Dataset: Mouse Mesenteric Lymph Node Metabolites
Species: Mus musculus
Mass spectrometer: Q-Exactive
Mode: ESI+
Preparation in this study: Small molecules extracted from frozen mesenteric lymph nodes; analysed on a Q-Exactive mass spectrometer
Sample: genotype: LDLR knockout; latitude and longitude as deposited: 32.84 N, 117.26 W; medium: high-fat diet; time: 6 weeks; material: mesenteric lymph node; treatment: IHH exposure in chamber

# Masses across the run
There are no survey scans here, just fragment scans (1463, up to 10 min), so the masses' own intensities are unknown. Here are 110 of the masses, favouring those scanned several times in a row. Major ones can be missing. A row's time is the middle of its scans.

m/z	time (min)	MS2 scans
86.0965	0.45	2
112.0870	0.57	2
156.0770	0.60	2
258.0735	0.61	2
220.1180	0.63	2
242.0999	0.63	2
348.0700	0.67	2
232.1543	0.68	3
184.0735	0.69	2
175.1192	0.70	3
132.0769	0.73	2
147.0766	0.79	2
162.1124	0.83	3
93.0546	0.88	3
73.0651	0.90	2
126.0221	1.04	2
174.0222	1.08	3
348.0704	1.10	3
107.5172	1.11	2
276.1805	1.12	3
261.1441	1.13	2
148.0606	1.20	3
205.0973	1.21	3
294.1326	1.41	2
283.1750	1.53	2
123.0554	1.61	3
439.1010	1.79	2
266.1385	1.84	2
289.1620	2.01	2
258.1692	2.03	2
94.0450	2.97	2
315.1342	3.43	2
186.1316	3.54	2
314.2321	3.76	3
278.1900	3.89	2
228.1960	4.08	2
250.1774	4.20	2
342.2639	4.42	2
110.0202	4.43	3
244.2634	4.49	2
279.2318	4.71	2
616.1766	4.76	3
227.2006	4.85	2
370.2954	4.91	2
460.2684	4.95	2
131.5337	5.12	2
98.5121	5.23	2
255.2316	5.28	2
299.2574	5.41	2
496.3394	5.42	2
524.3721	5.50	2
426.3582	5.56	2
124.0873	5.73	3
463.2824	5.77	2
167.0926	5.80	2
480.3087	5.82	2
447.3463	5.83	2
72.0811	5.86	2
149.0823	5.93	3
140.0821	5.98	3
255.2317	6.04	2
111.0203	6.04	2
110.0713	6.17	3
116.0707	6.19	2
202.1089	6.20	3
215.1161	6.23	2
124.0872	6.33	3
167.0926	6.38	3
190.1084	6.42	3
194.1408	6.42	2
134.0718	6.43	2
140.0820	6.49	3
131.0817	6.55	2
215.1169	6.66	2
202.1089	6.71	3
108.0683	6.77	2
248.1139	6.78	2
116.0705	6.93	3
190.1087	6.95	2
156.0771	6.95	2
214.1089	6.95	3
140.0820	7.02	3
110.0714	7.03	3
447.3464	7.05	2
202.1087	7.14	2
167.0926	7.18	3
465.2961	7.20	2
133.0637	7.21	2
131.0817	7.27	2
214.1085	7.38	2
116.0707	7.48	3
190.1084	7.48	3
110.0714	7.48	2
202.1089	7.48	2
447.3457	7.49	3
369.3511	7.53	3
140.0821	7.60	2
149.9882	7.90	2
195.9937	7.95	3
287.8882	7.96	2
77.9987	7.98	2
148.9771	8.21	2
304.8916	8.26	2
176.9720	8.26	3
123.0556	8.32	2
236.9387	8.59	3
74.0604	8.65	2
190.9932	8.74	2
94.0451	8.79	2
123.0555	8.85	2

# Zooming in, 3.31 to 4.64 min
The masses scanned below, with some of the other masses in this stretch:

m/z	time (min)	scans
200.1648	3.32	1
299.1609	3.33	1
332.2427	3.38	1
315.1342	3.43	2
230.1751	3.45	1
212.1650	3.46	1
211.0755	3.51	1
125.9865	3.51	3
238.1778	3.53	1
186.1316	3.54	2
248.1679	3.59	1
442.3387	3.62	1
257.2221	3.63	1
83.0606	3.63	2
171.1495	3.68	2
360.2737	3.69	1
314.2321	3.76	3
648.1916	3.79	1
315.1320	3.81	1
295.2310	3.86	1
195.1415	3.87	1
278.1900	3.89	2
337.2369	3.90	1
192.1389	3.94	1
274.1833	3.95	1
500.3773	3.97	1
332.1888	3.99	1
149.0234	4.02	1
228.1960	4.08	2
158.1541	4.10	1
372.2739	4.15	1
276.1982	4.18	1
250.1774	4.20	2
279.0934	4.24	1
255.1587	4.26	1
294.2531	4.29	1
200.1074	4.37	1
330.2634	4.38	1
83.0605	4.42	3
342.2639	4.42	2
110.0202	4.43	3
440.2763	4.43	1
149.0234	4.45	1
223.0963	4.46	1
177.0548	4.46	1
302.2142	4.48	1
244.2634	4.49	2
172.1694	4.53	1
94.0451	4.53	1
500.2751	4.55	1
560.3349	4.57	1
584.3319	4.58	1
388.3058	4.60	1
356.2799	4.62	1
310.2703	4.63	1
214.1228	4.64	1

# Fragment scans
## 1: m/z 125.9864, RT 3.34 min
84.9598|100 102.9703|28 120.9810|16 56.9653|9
Likely calcium adduct ion: CaC3H4NO2+. (p = 0.65)

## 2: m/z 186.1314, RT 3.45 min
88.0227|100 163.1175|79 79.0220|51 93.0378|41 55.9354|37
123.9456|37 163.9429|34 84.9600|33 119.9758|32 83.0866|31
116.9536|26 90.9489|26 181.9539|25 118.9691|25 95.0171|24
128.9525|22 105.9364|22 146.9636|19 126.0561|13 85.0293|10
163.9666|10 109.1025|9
Ion formula probably C10H20NS+. Some main peaks are unassigned, so the spectrum may be mixed.

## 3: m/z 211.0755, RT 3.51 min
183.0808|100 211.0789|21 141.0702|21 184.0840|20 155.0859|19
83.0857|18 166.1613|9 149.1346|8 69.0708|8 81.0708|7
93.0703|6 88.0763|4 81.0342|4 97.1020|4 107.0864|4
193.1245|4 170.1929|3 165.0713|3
Ion formula probably C14H11O2+. (p = 0.50)

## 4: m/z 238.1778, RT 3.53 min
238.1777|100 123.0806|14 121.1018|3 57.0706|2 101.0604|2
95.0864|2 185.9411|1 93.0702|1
The ion is C12H25NNaO2+. This ion alone may not settle the call. (p = 0.98)

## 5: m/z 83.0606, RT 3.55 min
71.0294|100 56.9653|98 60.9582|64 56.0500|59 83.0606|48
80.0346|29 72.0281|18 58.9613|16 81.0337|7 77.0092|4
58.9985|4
Ion formula probably C4H7N2+. This spectrum alone may not be enough to confirm it. Some main peaks are unassigned, so the spectrum may be mixed.

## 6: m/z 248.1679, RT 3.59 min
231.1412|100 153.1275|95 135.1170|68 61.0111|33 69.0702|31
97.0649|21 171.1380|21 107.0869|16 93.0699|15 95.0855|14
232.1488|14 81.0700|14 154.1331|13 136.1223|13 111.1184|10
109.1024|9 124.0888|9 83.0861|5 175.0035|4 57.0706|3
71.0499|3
The ion is C12H26NO2S+. (p = 0.98)

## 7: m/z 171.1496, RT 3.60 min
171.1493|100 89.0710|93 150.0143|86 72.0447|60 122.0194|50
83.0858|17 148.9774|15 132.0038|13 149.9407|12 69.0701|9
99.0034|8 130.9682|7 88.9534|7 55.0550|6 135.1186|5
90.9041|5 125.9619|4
The ion is C9H19N2O+. A better scan would help confirm this.

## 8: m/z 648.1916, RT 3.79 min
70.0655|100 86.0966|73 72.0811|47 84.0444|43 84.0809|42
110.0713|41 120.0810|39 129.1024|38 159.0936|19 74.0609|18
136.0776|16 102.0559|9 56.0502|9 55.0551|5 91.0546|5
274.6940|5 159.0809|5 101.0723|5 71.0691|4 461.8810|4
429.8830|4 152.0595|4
Low-mass fragments fit 86.0966 C5H12N+, 84.0809 C5H10N+, 84.0444 C4H6NO+, 72.0811 C4H10N+, 70.0655 C4H8N+. Often a marker: 86.0966 (leucine or isoleucine immonium), 84.0809 (lysine or pipecolate immonium), 84.0444 (glutamate or glutamine fragment); isomers are possible.

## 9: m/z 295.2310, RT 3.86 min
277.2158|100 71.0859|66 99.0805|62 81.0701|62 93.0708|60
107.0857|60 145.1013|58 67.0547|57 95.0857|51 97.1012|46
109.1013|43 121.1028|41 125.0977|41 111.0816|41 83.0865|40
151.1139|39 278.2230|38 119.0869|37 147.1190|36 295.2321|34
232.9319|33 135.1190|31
Low-mass fragments fit 95.0857 C7H11+, 93.0708 C7H9+, 81.0701 C6H9+, 71.0859 C5H11+, 67.0547 C5H7+.

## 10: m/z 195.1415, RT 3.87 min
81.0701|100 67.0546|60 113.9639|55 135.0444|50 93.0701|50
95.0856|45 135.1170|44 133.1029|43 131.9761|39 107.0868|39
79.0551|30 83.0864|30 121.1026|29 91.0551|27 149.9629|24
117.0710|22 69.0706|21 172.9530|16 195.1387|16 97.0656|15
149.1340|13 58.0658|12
Not annotated.

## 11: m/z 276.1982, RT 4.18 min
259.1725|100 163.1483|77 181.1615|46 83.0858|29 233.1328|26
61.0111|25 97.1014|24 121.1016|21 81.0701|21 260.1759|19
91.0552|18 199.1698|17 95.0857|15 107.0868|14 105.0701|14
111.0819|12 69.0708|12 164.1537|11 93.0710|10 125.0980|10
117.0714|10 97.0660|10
Losses from the precursor: NH3 to 259.1725. Low-mass fragments fit 121.1016 C9H13+, 107.0868 C8H11+, 97.1014 C7H13+, 91.0552 C7H7+, 83.0858 C6H11+. Often a marker: 91.0552 (benzyl or tropylium); isomers are possible.

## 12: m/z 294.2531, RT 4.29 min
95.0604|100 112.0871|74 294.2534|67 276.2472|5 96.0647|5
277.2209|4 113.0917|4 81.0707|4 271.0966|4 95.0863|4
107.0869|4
C17H32N3O+; most likely C17H31N3O as [M+H]+. No structure assigned. (p = 0.97) Likely class: Fatty Acyls.

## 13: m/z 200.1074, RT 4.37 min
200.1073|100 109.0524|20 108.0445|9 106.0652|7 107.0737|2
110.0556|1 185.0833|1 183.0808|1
Peaks explained: 108.0445 C6H6NO+, 106.0652 C7H8N+. C13H14NO+; most likely C13H13NO as [M+H]+. No structure assigned. (p = 1.00) Likely class: Benzene and substituted derivatives.

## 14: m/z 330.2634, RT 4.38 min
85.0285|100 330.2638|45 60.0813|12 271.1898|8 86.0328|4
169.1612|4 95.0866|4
[M+H]+ of CAR 11:0, C18H35NO4 (rule-based lipid annotation).

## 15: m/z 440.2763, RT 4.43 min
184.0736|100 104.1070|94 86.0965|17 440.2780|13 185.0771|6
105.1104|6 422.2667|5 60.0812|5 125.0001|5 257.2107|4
lysophosphatidylcholine; LPC 12:0; C20H42NO7P; [M+H]+.

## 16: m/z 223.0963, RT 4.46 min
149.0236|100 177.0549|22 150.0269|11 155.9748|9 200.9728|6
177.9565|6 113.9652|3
[M+H]+ of C12H14O4: Diethyl phthalate, CCOC(=O)c1ccccc1C(=O)OCC. (p = 0.92). Likely class: Benzene and substituted derivatives.
Candidates for C12H14O4 [M+H]+, with the chance of each: Diethyl phthalate, CCOC(=O)c1ccccc1C(=O)OCC, p=92% | not listed, p=8%

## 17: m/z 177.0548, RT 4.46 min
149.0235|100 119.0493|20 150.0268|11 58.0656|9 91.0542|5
Assigned product ions: 149.0235 C8H5O3+, 119.0493 C8H7O+, 91.0542 C7H7+. The ion is C10H9O3+. Possibly formed in the source. (p = 0.96)

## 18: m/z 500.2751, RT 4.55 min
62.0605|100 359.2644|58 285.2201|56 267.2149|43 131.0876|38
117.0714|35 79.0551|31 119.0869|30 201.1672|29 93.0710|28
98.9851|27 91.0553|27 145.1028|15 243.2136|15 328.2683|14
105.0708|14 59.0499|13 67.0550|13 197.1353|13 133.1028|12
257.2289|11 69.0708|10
Assigned product ions: 285.2201 C20H29O+, 98.9851 H4O4P+, 93.0710 C7H9+, 91.0553 C7H7+, 79.0551 C6H7+, 62.0605 C2H8NO+. Probably LPE 20:5, C25H42NO7P, as [M+H]+. (p = 0.82)

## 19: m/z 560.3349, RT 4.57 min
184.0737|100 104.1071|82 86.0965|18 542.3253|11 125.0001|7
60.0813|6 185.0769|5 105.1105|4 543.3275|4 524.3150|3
C28H51NO8P+; most likely C28H50NO8P as [M+H]+. No structure assigned. (p = 0.90) Likely class: Glycerophospholipids. A better scan would help confirm this.

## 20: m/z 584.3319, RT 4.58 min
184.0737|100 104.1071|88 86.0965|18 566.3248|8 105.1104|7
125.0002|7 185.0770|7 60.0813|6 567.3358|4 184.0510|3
A weak lead: LPC 22:6;O, C30H50NO8P, [M+H]+. (p = 0.58)

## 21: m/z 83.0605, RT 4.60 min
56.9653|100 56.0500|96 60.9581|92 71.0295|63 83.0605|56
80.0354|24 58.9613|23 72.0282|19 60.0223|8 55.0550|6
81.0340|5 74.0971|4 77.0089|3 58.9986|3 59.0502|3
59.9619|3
The ion is C4H7N2+. A better scan would help confirm this. Some main peaks are unassigned, so the spectrum may be mixed.

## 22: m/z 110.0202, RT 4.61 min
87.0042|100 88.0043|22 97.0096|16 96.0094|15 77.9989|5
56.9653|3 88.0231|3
Reads as inorganic or metal-containing ion. A better scan would help confirm this. (p = 0.89)

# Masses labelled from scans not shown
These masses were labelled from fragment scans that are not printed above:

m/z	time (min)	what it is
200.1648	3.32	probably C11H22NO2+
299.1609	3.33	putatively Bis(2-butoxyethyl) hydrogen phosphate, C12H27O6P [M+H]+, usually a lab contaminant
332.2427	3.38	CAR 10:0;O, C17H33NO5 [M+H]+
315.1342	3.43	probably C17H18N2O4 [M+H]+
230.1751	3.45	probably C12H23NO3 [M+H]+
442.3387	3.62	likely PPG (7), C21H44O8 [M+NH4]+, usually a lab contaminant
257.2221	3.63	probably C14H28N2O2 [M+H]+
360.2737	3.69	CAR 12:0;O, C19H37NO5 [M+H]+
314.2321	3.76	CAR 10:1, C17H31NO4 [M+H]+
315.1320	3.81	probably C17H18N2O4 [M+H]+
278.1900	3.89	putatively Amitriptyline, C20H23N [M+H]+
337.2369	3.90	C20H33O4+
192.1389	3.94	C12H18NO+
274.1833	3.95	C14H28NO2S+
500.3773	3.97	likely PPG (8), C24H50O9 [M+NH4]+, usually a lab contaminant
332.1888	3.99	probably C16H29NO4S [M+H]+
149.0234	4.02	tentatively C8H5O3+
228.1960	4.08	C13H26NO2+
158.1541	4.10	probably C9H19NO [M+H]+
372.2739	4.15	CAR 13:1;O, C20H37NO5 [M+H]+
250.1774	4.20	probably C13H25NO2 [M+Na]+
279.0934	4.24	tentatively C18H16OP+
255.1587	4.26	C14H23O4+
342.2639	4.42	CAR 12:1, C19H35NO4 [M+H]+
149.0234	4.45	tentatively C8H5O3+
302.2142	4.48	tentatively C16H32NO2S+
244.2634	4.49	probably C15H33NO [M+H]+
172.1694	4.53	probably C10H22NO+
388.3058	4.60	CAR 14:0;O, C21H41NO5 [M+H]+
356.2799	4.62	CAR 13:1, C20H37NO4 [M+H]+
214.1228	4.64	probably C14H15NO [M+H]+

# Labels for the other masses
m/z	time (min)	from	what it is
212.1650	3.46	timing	probably [M+H-H2O]+ of the molecule that gives 230.1751 (C12H23NO3)
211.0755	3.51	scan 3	tentatively C14H11O2+
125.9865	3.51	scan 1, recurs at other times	probably a calcium adduct ion (perhaps background, or a peak's tail)
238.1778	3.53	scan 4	probably C12H25NNaO2+
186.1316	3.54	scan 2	tentatively C10H20NS+ (the spectrum may be mixed)
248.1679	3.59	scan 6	C12H26NO2S+
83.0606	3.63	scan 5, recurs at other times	tentatively C4H7N2+ (the spectrum may be mixed) (perhaps background, or a peak's tail)
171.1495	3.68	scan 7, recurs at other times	probably C9H19N2O+ (perhaps background, or a peak's tail)
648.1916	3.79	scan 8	unassigned
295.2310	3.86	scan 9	unassigned
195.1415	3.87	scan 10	unassigned
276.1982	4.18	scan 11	unassigned
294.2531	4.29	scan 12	probably C17H31N3O [M+H]+
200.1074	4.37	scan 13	probably C13H13NO [M+H]+
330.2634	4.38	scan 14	CAR 11:0, C18H35NO4 [M+H]+
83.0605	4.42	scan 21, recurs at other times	probably C4H7N2+ (the spectrum may be mixed) (perhaps background, or a peak's tail)
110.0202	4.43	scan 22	probably an inorganic or metal-containing ion
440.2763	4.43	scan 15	LPC 12:0, C20H42NO7P [M+H]+
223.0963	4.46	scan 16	Diethyl phthalate, C12H14O4 [M+H]+, usually a lab contaminant
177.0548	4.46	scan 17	C10H9O3+
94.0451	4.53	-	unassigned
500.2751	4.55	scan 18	likely LPE 20:5, C25H42NO7P [M+H]+
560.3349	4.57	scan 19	probably C28H50NO8P [M+H]+
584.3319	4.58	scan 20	tentatively LPC 22:6;O, C30H50NO8P [M+H]+
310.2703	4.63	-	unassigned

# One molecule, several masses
- At 3.45 min, 2 masses probably come from one molecule, C12H23NO3: 230.1751 [M+H]+ and 212.1650 [M+H-H2O]+.